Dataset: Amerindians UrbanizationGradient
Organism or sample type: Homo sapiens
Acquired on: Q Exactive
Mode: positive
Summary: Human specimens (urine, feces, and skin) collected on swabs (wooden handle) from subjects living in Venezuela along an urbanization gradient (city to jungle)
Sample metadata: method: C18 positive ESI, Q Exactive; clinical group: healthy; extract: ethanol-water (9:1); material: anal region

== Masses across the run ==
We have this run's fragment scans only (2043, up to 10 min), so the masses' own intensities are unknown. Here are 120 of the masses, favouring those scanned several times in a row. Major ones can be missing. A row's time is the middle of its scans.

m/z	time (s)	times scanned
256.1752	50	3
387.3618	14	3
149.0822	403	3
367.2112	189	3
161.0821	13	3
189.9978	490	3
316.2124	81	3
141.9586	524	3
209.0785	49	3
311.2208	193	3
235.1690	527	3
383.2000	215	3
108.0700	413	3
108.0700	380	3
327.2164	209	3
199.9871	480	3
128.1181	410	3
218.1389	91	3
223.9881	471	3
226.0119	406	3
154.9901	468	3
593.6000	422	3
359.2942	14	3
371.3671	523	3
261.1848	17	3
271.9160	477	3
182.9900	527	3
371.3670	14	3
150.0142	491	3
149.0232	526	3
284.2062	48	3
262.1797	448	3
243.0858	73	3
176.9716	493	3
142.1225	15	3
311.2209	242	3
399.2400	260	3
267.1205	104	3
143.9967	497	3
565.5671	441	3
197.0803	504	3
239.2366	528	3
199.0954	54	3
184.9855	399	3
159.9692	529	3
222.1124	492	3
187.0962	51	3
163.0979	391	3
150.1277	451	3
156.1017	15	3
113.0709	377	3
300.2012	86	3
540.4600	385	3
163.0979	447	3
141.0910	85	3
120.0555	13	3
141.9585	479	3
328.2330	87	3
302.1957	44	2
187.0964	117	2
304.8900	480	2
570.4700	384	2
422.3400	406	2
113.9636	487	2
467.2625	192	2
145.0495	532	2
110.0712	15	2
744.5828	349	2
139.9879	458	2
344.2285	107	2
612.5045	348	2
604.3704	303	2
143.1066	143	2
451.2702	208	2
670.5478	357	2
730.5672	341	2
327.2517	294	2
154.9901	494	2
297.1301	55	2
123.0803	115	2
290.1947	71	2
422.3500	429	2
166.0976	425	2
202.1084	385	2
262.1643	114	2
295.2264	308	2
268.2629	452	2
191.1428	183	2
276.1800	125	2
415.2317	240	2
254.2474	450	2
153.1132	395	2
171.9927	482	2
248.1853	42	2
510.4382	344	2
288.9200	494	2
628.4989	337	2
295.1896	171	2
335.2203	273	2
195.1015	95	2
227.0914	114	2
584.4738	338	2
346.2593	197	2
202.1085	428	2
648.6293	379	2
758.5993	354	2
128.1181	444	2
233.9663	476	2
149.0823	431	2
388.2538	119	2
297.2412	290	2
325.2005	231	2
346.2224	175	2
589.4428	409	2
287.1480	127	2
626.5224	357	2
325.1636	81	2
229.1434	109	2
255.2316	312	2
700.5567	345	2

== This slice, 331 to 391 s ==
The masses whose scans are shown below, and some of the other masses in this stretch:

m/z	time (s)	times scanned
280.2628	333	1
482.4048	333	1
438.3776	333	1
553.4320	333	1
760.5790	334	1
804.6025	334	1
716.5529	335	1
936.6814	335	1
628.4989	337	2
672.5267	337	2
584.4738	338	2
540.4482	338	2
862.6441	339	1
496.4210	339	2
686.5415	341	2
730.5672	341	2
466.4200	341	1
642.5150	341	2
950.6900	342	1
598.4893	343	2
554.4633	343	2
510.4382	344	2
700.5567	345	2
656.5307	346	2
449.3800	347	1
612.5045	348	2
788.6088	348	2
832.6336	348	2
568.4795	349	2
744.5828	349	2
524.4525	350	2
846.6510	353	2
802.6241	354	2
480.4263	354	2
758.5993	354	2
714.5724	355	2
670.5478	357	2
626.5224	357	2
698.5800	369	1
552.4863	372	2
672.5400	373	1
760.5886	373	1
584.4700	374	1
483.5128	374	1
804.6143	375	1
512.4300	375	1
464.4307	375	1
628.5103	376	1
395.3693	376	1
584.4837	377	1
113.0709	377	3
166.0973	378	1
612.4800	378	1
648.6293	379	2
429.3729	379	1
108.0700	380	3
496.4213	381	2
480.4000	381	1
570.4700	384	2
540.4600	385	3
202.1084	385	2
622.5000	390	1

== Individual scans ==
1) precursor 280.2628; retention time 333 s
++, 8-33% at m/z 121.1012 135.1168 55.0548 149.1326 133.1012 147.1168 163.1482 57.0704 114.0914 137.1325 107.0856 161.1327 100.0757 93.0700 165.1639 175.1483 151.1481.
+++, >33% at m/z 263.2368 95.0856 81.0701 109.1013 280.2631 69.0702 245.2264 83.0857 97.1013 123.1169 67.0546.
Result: Tentatively the lipid FA 18:2 amide (C18H33NO, [M+H]+).
Annotated peaks:
- 55.0548 = C4H7+
- 57.0704 = C4H9+
- 67.0546 = C5H7+
- 69.0702 = C5H9+
- 81.0701 = C6H9+ (C12H25NO lost)
- 83.0857 = C6H11+ (C12H23NO lost)
- 93.0700 = C7H9+ (C11H25NO lost)
- 95.0856 = C7H11+ (C11H23NO lost)
- 97.1013 = C7H13+ (C11H21NO lost)
- 100.0757 = C5H10NO+ (C13H24 lost)
- 107.0856 = C8H11+ (C10H23NO lost)
- 109.1013 = C8H13+ (C10H21NO lost)
- 114.0914 = C6H12NO+ (C12H22 lost)
- 123.1169 = C9H15+ (C9H19NO lost)
- 133.1012 = C10H13+
- 135.1168 = C10H15+ (C8H19NO lost)
- 137.1325 = C10H17+ (C8H17NO lost)
- 147.1168 = C11H15+
- 149.1326 = C11H17+ (C7H17NO lost)
- 151.1481 = C11H19+ (C7H15NO lost)
- 163.1482 = C12H19+ (C6H15NO lost)
- 165.1639 = C12H21+ (C6H13NO lost)
- 245.2264 = C18H29+ (H2O + NH3 lost)
- 263.2368 = C18H31O+ (NH3 lost)
- 280.2631 = precursor

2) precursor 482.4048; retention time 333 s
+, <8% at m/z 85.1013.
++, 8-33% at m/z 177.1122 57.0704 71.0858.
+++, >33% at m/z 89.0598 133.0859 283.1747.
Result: C25H56NO7+; most likely C25H52O7 as [M+NH4]+. No structure assigned.
Annotated peaks:
- 57.0704 = C4H9+
- 71.0858 = C5H11+
- 85.1013 = C6H13+
- 283.1747 = C12H27O7+ (C13H29N lost)
Chance of each structure for C25H52O7 [M+NH4]+:
- 0.27 CCCCCCCCCCCCCOCCOCCOCCOCCOCCOCCO
- 0.08 CCCCCCCCCCCC(C)OCCOCCOCCOCCOCCOCCO (in silico)
- 0.65 other

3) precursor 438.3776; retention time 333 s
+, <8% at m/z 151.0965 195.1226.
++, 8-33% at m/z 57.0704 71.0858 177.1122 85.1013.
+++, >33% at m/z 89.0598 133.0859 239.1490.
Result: C23H52NO6+; most likely C23H48O6 as [M+NH4]+. No structure assigned. Likely class: Organooxygen compounds.
Annotated peaks:
- 57.0704 = C4H9+
- 71.0858 = C5H11+
- 85.1013 = C6H13+
- 151.0965 = C6H15O4+
- 195.1226 = C8H19O5+
- 239.1490 = C10H23O6+ (C13H29N lost)
Chance of each structure for C23H48O6 [M+NH4]+:
- 0.13 2-[2-[2-[2-(2-tridecoxyethoxy)ethoxy]ethoxy]ethoxy]ethanol, CCCCCCCCCCCCCOCCOCCOCCOCCOCCO
- 0.08 CCCCCCCCCCCC(C)OCCOCCOCCOCCOCCO (in silico)
- 0.03 CCCCCCCC(CCCCC)OCCOCCOCCOCCOCCO
- 0.76 other

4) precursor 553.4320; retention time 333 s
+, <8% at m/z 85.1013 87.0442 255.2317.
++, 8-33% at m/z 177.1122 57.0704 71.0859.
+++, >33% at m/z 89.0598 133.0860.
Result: C29H61O9+; most likely C29H60O9 as [M+H]+. No structure assigned.
Annotated peaks:
- 57.0704 = C4H9+
- 71.0859 = C5H11+
- 85.1013 = C6H13+
- 87.0442 = C4H7O2+
- 89.0598 = C4H9O2+
- 133.0860 = C6H13O3+
- 177.1122 = C8H17O4+
- 255.2317 = C16H31O2+
Chance of each structure for C29H60O9 [M+H]+:
- 0.14 CCCCCCCCCCCC(C)OCCOCCOCCOCCOCCOCCOCCOCCO
- 0.11 CCCCCCCCCCCCCOCCOCCOCCOCCOCCOCCOCCOCCO
- 0.75 other

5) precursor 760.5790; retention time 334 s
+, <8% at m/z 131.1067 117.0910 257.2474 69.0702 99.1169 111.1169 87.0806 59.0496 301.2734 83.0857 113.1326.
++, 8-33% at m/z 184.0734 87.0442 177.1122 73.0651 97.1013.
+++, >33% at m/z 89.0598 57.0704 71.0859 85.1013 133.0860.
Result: [M+NH4]+ of C38H78O13; a weak lead is CCCCCCCCCCCCCCOCCOCCOCCOCCOCCOCCOCCOCCOCCOCCOCCOCCO or something close to it.
Annotated peaks:
- 57.0704 = C4H9+
- 59.0496 = C3H7O+
- 69.0702 = C5H9+
- 71.0859 = C5H11+
- 73.0651 = C4H9O+
- 83.0857 = C6H11+
- 85.1013 = C6H13+
- 87.0442 = C4H7O2+
- 87.0806 = C5H11O+
- 89.0598 = C4H9O2+
- 97.1013 = C7H13+
- 99.1169 = C7H15+
- 111.1169 = C8H15+
- 113.1326 = C8H17+
- 117.0910 = C6H13O2+
- 131.1067 = C7H15O2+
- 133.0860 = C6H13O3+
- 177.1122 = C8H17O4+
- 257.2474 = C16H33O2+
- 301.2734 = C18H37O3+

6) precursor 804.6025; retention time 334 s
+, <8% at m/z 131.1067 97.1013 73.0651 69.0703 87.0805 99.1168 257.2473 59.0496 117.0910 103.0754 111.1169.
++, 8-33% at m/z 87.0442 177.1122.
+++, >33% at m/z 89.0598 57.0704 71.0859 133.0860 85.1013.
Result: [M+NH4]+ of C40H82O14; a weak lead is CCCCCCCCCCCCCCOCCOCCOCCOCCOCCOCCOCCOCCOCCOCCOCCOCCOCCO or something close to it. Likely class: Organooxygen compounds.
Annotated peaks:
- 57.0704 = C4H9+
- 59.0496 = C3H7O+
- 69.0703 = C5H9+
- 71.0859 = C5H11+
- 73.0651 = C4H9O+
- 85.1013 = C6H13+
- 87.0442 = C4H7O2+
- 87.0805 = C5H11O+
- 89.0598 = C4H9O2+
- 97.1013 = C7H13+
- 99.1168 = C7H15+
- 103.0754 = C5H11O2+
- 111.1169 = C8H15+
- 117.0910 = C6H13O2+
- 131.1067 = C7H15O2+
- 133.0860 = C6H13O3+
- 177.1122 = C8H17O4+
- 257.2473 = C16H33O2+

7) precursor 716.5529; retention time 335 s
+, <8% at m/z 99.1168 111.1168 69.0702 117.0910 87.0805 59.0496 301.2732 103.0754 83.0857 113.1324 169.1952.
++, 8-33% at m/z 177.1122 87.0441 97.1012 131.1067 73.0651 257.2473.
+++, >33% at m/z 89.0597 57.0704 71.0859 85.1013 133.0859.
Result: [M+NH4]+ of C36H74O12; a weak lead is CCCCCCCCCCCCCCOCCOCCOCCOCCOCCOCCOCCOCCOCCOCCOCCO or something close to it. Likely class: Organooxygen compounds.
Annotated peaks:
- 57.0704 = C4H9+
- 59.0496 = C3H7O+
- 69.0702 = C5H9+
- 71.0859 = C5H11+
- 73.0651 = C4H9O+
- 83.0857 = C6H11+
- 85.1013 = C6H13+
- 87.0441 = C4H7O2+
- 87.0805 = C5H11O+
- 89.0597 = C4H9O2+
- 97.1012 = C7H13+
- 99.1168 = C7H15+
- 103.0754 = C5H11O2+
- 111.1168 = C8H15+
- 113.1324 = C8H17+
- 117.0910 = C6H13O2+
- 131.1067 = C7H15O2+
- 133.0859 = C6H13O3+
- 169.1952 = C12H25+
- 177.1122 = C8H17O4+
- 257.2473 = C16H33O2+
- 301.2732 = C18H37O3+

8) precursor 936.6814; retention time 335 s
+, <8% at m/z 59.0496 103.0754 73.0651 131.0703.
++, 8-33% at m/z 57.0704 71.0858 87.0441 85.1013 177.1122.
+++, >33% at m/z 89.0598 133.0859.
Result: [M+NH4]+ of C46H94O17; a weak lead is CCCCCCCCCCCCCCOCCOCCOCCOCCOCCOCCOCCOCCOCCOCCOCCOCCOCCOCCOCCOCCO or something close to it. Likely class: Organooxygen compounds.
Annotated peaks:
- 57.0704 = C4H9+
- 59.0496 = C3H7O+
- 71.0858 = C5H11+
- 73.0651 = C4H9O+
- 85.1013 = C6H13+
- 87.0441 = C4H7O2+
- 89.0598 = C4H9O2+
- 103.0754 = C5H11O2+
- 131.0703 = C6H11O3+
- 133.0859 = C6H13O3+
- 177.1122 = C8H17O4+
Chance of each structure for C46H94O17 [M+NH4]+:
- 0.41 CCCCCCCCCCCCCCOCCOCCOCCOCCOCCOCCOCCOCCOCCOCCOCCOCCOCCOCCOCCOCCO
- 0.59 other

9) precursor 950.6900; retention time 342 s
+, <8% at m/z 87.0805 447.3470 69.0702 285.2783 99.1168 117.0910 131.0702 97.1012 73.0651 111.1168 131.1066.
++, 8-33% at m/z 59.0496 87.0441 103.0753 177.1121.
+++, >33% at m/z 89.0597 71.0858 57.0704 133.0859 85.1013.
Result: Fragments with one fitting formula: 99.1168 C7H15+, 97.1012 C7H13+, 89.0597 C4H9O2+, 87.0441 C4H7O2+, 85.1013 C6H13+, 71.0858 C5H11+, 69.0702 C5H9+, 59.0496 C3H7O+, 57.0704 C4H9+.

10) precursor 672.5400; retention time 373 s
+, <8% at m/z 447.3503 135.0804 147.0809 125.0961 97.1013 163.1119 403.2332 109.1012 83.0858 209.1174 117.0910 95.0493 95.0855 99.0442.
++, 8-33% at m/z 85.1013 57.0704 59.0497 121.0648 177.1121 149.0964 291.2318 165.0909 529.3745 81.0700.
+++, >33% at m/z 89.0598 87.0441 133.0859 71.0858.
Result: [M+NH4]+ of C38H70O8; a weak lead is CCCCCCCCCCCCCCCCCCc1ccc(OCCOCCOCCOCCOCCOCCOCCO)cc1 or something close to it.
Annotated peaks:
- 57.0704 = C4H9+
- 59.0497 = C3H7O+
- 71.0858 = C5H11+
- 81.0700 = C6H9+
- 83.0858 = C6H11+
- 85.1013 = C6H13+
- 87.0441 = C4H7O2+
- 95.0493 = C6H7O+
- 95.0855 = C7H11+
- 97.1013 = C7H13+
- 99.0442 = C5H7O2+
- 109.1012 = C8H13+
- 117.0910 = C6H13O2+
- 121.0648 = C8H9O+
- 135.0804 = C9H11O+
- 147.0809 = C10H11O+
- 149.0964 = C10H13O+
- 163.1119 = C11H15O+
- 165.0909 = C10H13O2+
- 209.1174 = C12H17O3+
- 291.2318 = C19H31O2+
- 403.2332 = C20H35O8+
- 529.3745 = C29H53O8+ (C9H21N lost)
Chance of each structure for C38H70O8 [M+NH4]+:
- 0.26 CCCCCCCCCCCCCCCCCCc1ccc(OCCOCCOCCOCCOCCOCCOCCO)cc1
- 0.05 CCCCCCCCCOCCOCCOCCOCCOCCOCCOCCOc1ccc(CCCCCCCCC)cc1 (in silico)
- 0.69 other

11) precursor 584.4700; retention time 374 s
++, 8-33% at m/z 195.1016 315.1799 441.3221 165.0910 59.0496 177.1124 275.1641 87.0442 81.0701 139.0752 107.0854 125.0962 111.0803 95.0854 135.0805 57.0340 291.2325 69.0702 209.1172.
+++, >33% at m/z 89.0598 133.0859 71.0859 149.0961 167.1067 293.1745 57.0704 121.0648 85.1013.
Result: Best ion formula, uncertain: C30H66NO9+. A better scan would help confirm this.
Annotated peaks:
- 57.0340 = C3H5O+
- 57.0704 = C4H9+
- 59.0496 = C3H7O+
- 69.0702 = C5H9+
- 71.0859 = C5H11+
- 81.0701 = C6H9+
- 85.1013 = C6H13+
- 87.0442 = C4H7O2+
- 89.0598 = C4H9O2+
- 95.0854 = C7H11+
- 107.0854 = C8H11+
- 111.0803 = C7H11O+
- 121.0648 = C8H9O+
- 133.0859 = C6H13O3+
- 135.0805 = C9H11O+
- 139.0752 = C8H11O2+
- 149.0961 = C10H13O+
- 165.0910 = C10H13O2+
- 167.1067 = C10H15O2+
- 177.1124 = C8H17O4+
- 195.1016 = C11H15O3+
- 209.1172 = C12H17O3+
- 275.1641 = C17H23O3+
- 291.2325 = C19H31O2+
- 293.1745 = C17H25O4+
- 315.1799 = C16H27O6+
Chance of each structure for C30H62O9 [M+NH4]+:
- 0.27 CCCCCCCCCCCCCCOCCOCCOCCOCCOCCOCCOCCOCCO
- 0.73 other

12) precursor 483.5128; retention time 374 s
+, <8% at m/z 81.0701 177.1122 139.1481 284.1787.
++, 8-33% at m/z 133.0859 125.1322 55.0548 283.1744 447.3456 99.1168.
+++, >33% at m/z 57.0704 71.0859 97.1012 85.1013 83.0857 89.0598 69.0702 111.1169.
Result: Fragments with one fitting formula: 139.1481 C10H19+, 125.1322 C9H17+, 111.1169 C8H15+, 99.1168 C7H15+, 97.1012 C7H13+, 89.0598 C4H9O2+, 85.1013 C6H13+, 83.0857 C6H11+, 81.0701 C6H9+, 71.0859 C5H11+, 69.0702 C5H9+, 57.0704 C4H9+, 55.0548 C4H7+.

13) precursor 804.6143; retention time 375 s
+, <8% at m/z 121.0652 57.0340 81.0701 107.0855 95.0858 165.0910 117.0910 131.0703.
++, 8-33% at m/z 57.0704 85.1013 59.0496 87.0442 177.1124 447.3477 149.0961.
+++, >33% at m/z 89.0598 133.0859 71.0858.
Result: Fragments with one fitting formula: 121.0652 C8H9O+, 89.0598 C4H9O2+, 87.0442 C4H7O2+, 85.1013 C6H13+, 81.0701 C6H9+, 71.0858 C5H11+, 59.0496 C3H7O+, 57.0704 C4H9+, 57.0340 C3H5O+.

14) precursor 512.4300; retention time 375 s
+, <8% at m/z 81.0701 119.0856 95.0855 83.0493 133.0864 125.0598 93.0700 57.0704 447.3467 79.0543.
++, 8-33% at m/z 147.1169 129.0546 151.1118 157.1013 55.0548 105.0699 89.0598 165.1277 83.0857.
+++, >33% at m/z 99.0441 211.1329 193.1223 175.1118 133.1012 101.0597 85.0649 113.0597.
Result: C30H58NO5+; most likely C30H54O5 as [M+NH4]+. No structure assigned.
Annotated peaks:
- 55.0548 = C4H7+
- 57.0704 = C4H9+
- 79.0543 = C6H7+
- 81.0701 = C6H9+
- 83.0493 = C5H7O+
- 83.0857 = C6H11+
- 85.0649 = C5H9O+
- 93.0700 = C7H9+
- 95.0855 = C7H11+
- 99.0441 = C5H7O2+
- 101.0597 = C5H9O2+
- 105.0699 = C8H9+
- 113.0597 = C6H9O2+
- 119.0856 = C9H11+
- 125.0598 = C7H9O2+
- 129.0546 = C6H9O3+
- 133.1012 = C10H13+
- 147.1169 = C11H15+
- 151.1118 = C10H15O+
- 157.1013 = C12H13+
- 165.1277 = C11H17O+
- 175.1118 = C12H15O+
- 193.1223 = C12H17O2+
- 211.1329 = C12H19O3+

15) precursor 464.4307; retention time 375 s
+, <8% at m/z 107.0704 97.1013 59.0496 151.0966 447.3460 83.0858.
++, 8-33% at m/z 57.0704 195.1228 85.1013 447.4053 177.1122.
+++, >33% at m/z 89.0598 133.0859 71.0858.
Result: [M+NH4]+ of C26H54O5; a weak lead is 2-[2-[2-(2-octadecoxyethoxy)ethoxy]ethoxy]ethanol, CCCCCCCCCCCCCCCCCCOCCOCCOCCOCCO or something close to it.
Annotated peaks:
- 57.0704 = C4H9+
- 59.0496 = C3H7O+
- 71.0858 = C5H11+
- 83.0858 = C6H11+
- 85.1013 = C6H13+
- 97.1013 = C7H13+
- 107.0704 = C4H11O3+
- 151.0966 = C6H15O4+
- 195.1228 = C8H19O5+
- 447.4053 = C26H55O5+ (NH3 lost)
Chance of each structure for C26H54O5 [M+NH4]+:
- 0.42 2-[2-[2-(2-octadecoxyethoxy)ethoxy]ethoxy]ethanol, CCCCCCCCCCCCCCCCCCOCCOCCOCCOCCO
- 0.58 other

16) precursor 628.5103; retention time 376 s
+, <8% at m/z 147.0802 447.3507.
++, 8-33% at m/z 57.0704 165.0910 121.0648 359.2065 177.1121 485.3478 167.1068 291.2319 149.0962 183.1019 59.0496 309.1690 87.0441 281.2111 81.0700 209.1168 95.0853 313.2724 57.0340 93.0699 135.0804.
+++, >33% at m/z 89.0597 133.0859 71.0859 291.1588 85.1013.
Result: C36H70NO7+; most likely C36H66O7 as [M+NH4]+. No structure assigned. A better scan would help confirm this.
Annotated peaks:
- 57.0340 = C3H5O+
- 57.0704 = C4H9+
- 59.0496 = C3H7O+
- 71.0859 = C5H11+
- 81.0700 = C6H9+
- 85.1013 = C6H13+
- 87.0441 = C4H7O2+
- 93.0699 = C7H9+
- 95.0853 = C7H11+
- 121.0648 = C8H9O+
- 135.0804 = C9H11O+
- 147.0802 = C10H11O+
- 149.0962 = C10H13O+
- 165.0910 = C10H13O2+
- 167.1068 = C10H15O2+
- 183.1019 = C10H15O3+
- 209.1168 = C12H17O3+
- 281.2111 = C17H29O3+
- 291.1588 = C17H23O4+
- 291.2319 = C19H31O2+
- 309.1690 = C17H25O5+
- 313.2724 = C19H37O3+
- 359.2065 = C18H31O7+
- 485.3478 = C27H49O7+ (C9H21N lost)
Chance of each structure for C36H66O7 [M+NH4]+:
- 0.23 CCCCCCCCCCCCCCCCCCc1ccc(OCCOCCOCCOCCOCCOCCO)cc1
- 0.77 other

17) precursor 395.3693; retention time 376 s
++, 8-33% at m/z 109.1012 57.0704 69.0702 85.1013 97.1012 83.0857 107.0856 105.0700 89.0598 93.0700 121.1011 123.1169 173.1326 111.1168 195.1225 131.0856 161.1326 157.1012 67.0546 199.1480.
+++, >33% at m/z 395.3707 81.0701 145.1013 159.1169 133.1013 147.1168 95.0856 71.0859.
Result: Fragments with one fitting formula: 173.1326 C13H17+, 161.1326 C12H17+, 159.1169 C12H15+, 157.1012 C12H13+, 147.1168 C11H15+, 145.1013 C11H13+, 133.1013 C10H13+, 131.0856 C10H11+, 123.1169 C9H15+, 111.1168 C8H15+, 109.1012 C8H13+, 107.0856 C8H11+, 105.0700 C8H9+, 97.1012 C7H13+, 95.0856 C7H11+, 93.0700 C7H9+, 89.0598 C4H9O2+, 85.1013 C6H13+, 83.0857 C6H11+, 81.0701 C6H9+, 71.0859 C5H11+, 69.0702 C5H9+, 67.0546 C5H7+, 57.0704 C4H9+.

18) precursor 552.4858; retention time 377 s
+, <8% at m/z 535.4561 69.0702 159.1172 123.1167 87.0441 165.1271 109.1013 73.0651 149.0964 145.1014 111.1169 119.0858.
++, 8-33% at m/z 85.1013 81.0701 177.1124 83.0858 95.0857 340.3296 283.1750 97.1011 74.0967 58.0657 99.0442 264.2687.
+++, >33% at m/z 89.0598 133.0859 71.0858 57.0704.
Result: Best ion formula, uncertain: C30H66NO7+.
Annotated peaks:
- 57.0704 = C4H9+
- 69.0702 = C5H9+
- 71.0858 = C5H11+
- 73.0651 = C4H9O+
- 81.0701 = C6H9+
- 83.0858 = C6H11+
- 85.1013 = C6H13+
- 87.0441 = C4H7O2+
- 95.0857 = C7H11+
- 97.1011 = C7H13+
- 99.0442 = C5H7O2+
- 109.1013 = C8H13+
- 111.1169 = C8H15+
- 119.0858 = C9H11+
- 123.1167 = C9H15+
- 145.1014 = C11H13+
- 149.0964 = C10H13O+
- 159.1172 = C12H15+
- 165.1271 = C11H17O+
- 264.2687 = C18H34N+
- 283.1750 = C12H27O7+
- 535.4561 = C30H63O7+ (NH3 lost)
Chance of each structure for C30H62O7 [M+NH4]+:
- 0.38 CCCCCCCCCCCCCCCCCCOCCOCCOCCOCCOCCOCCO
- 0.62 other

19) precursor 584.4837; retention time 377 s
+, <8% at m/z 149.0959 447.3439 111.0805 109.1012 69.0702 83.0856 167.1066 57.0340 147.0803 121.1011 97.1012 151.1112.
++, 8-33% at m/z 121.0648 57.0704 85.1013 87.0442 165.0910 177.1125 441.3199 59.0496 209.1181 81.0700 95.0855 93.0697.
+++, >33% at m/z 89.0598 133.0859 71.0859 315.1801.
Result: Fragments with one fitting formula: 109.1012 C8H13+, 95.0855 C7H11+, 93.0697 C7H9+, 89.0598 C4H9O2+, 87.0442 C4H7O2+, 85.1013 C6H13+, 83.0856 C6H11+, 81.0700 C6H9+, 71.0859 C5H11+, 69.0702 C5H9+, 59.0496 C3H7O+, 57.0704 C4H9+, 57.0340 C3H5O+.

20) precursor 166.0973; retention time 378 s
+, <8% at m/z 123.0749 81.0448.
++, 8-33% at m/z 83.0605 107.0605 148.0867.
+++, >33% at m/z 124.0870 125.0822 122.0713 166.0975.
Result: C8H12N3O+; most likely C8H11N3O as [M+H]+. No structure assigned.
Annotated peaks:
- 81.0448 = C4H5N2+ (C4H7NO lost)
- 83.0605 = C4H7N2+ (C4H5NO lost)
- 107.0605 = C6H7N2+ (C2H5NO lost)
- 122.0713 = C6H8N3+ (C2H4O lost)
- 124.0870 = C6H10N3+ (C2H2O lost)
- 148.0867 = C8H10N3+ (H2O lost)
- 166.0975 = precursor
Chance of each structure for C8H11N3O [M+H]+:
- 0.05 N-[(2-methylpyrimidin-4-yl)methyl]acetamide, CC(=O)NCc1ccnc(C)n1
- 0.05 CC(=O)Cc1cnc(C)nc1N (in silico)
- 0.03 Cc1ncc(CCC=O)c(N)n1 (in silico)
- 0.87 other

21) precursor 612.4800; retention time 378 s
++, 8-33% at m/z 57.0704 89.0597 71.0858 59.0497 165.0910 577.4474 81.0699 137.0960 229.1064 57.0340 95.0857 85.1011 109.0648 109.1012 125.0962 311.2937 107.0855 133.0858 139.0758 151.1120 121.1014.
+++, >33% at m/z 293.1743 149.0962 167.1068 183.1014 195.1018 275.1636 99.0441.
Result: Best ion formula, uncertain: C35H66NO7+.
Annotated peaks:
- 57.0340 = C3H5O+
- 57.0704 = C4H9+
- 59.0497 = C3H7O+
- 71.0858 = C5H11+
- 81.0699 = C6H9+
- 85.1011 = C6H13+
- 95.0857 = C7H11+
- 99.0441 = C5H7O2+
- 107.0855 = C8H11+
- 109.0648 = C7H9O+
- 109.1012 = C8H13+
- 137.0960 = C9H13O+
- 139.0758 = C8H11O2+
- 149.0962 = C10H13O+
- 151.1120 = C10H15O+
- 165.0910 = C10H13O2+
- 167.1068 = C10H15O2+
- 183.1014 = C10H15O3+
- 195.1018 = C11H15O3+
- 229.1064 = C11H17O5+
- 275.1636 = C17H23O3+
- 293.1743 = C17H25O4+
- 311.2937 = C20H39O2+
- 577.4474 = C35H61O6+ (H2O + NH3 lost)

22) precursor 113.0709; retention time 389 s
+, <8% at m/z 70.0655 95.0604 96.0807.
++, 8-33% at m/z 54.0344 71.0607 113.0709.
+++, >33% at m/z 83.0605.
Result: C5H9N2O+; most likely C5H8N2O as [M+H]+. No structure assigned.
Annotated peaks:
- 54.0344 = C3H4N+ (C2H5NO lost)
- 70.0655 = C4H8N+ (HNCO lost)
- 71.0607 = C3H7N2+ (C2H2O lost)
- 83.0605 = C4H7N2+ (CH2O lost)
- 95.0604 = C5H7N2+ (H2O lost)
- 113.0709 = precursor

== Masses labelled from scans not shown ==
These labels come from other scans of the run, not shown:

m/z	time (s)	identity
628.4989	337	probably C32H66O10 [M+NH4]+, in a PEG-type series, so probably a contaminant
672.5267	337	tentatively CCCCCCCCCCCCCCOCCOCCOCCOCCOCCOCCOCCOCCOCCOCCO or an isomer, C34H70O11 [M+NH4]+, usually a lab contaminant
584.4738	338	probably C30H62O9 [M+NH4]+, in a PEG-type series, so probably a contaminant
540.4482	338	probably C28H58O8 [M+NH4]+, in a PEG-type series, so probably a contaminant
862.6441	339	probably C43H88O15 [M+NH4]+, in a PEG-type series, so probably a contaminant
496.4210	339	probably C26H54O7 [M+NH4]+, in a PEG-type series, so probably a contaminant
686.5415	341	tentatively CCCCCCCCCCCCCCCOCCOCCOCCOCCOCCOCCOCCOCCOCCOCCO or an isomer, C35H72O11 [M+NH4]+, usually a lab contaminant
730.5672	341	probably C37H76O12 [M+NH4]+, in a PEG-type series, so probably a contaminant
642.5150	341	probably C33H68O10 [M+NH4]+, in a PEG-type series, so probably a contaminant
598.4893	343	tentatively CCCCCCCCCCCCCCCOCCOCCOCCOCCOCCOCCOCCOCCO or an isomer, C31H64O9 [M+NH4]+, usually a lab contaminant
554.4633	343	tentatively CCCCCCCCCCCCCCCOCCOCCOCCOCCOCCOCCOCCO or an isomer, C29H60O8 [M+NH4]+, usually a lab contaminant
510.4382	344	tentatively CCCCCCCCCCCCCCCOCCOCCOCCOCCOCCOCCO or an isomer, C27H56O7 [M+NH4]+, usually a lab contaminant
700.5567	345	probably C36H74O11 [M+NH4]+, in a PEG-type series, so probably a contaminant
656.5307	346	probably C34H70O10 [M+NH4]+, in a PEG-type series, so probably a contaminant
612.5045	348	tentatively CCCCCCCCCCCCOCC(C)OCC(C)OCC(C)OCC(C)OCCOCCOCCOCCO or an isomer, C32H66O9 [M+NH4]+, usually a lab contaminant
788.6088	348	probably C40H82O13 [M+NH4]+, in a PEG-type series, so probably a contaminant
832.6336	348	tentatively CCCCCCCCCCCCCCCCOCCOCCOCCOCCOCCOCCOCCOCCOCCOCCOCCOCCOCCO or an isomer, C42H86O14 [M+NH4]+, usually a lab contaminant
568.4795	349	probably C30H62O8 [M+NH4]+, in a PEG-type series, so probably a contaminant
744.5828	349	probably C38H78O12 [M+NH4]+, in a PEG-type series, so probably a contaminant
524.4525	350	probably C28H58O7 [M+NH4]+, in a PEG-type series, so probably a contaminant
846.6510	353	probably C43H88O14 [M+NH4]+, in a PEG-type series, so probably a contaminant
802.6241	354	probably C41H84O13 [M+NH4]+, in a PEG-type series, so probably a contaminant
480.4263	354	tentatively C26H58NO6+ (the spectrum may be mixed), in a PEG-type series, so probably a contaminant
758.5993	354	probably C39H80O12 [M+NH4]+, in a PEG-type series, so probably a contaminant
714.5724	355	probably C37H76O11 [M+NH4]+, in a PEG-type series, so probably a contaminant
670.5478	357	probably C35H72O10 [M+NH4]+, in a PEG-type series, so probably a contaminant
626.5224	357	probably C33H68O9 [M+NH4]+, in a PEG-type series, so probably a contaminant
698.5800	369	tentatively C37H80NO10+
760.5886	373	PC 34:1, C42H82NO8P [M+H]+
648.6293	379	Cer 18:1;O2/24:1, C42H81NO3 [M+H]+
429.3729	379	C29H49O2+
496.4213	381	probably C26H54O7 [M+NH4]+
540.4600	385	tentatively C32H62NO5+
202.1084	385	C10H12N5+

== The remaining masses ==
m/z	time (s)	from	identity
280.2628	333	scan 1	tentatively FA 18:2 amide, C18H33NO [M+H]+
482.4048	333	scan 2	probably C25H52O7 [M+NH4]+, in a PEG-type series, so probably a contaminant
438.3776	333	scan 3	probably C23H48O6 [M+NH4]+, in a PEG-type series, so probably a contaminant
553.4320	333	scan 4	probably C29H60O9 [M+H]+, in a PEG-type series, so probably a contaminant
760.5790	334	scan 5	tentatively CCCCCCCCCCCCCCOCCOCCOCCOCCOCCOCCOCCOCCOCCOCCOCCOCCO or an isomer, C38H78O13 [M+NH4]+, usually a lab contaminant
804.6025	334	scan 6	tentatively CCCCCCCCCCCCCCOCCOCCOCCOCCOCCOCCOCCOCCOCCOCCOCCOCCOCCO or an isomer, C40H82O14 [M+NH4]+, usually a lab contaminant
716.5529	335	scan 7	tentatively CCCCCCCCCCCCCCOCCOCCOCCOCCOCCOCCOCCOCCOCCOCCOCCO or an isomer, C36H74O12 [M+NH4]+, usually a lab contaminant
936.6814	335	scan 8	tentatively CCCCCCCCCCCCCCOCCOCCOCCOCCOCCOCCOCCOCCOCCOCCOCCOCCOCCOCCOCCOCCO or an isomer, C46H94O17 [M+NH4]+, usually a lab contaminant
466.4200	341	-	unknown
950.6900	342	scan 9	unknown
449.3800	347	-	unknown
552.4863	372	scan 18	tentatively C30H66NO7+
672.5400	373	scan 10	tentatively CCCCCCCCCCCCCCCCCCc1ccc(OCCOCCOCCOCCOCCOCCOCCO)cc1 or an isomer, C38H70O8 [M+NH4]+, usually a lab contaminant
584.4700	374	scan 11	tentatively C30H66NO9+
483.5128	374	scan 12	unknown
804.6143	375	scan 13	unknown
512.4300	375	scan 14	probably C30H54O5 [M+NH4]+
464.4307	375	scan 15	tentatively 2-[2-[2-(2-octadecoxyethoxy)ethoxy]ethoxy]ethanol or an isomer, C26H54O5 [M+NH4]+, usually a lab contaminant
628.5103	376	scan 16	probably C36H66O7 [M+NH4]+
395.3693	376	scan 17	unknown
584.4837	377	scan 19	unknown
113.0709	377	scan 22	probably C5H8N2O [M+H]+
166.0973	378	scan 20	probably C8H11N3O [M+H]+
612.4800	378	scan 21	tentatively C35H66NO7+
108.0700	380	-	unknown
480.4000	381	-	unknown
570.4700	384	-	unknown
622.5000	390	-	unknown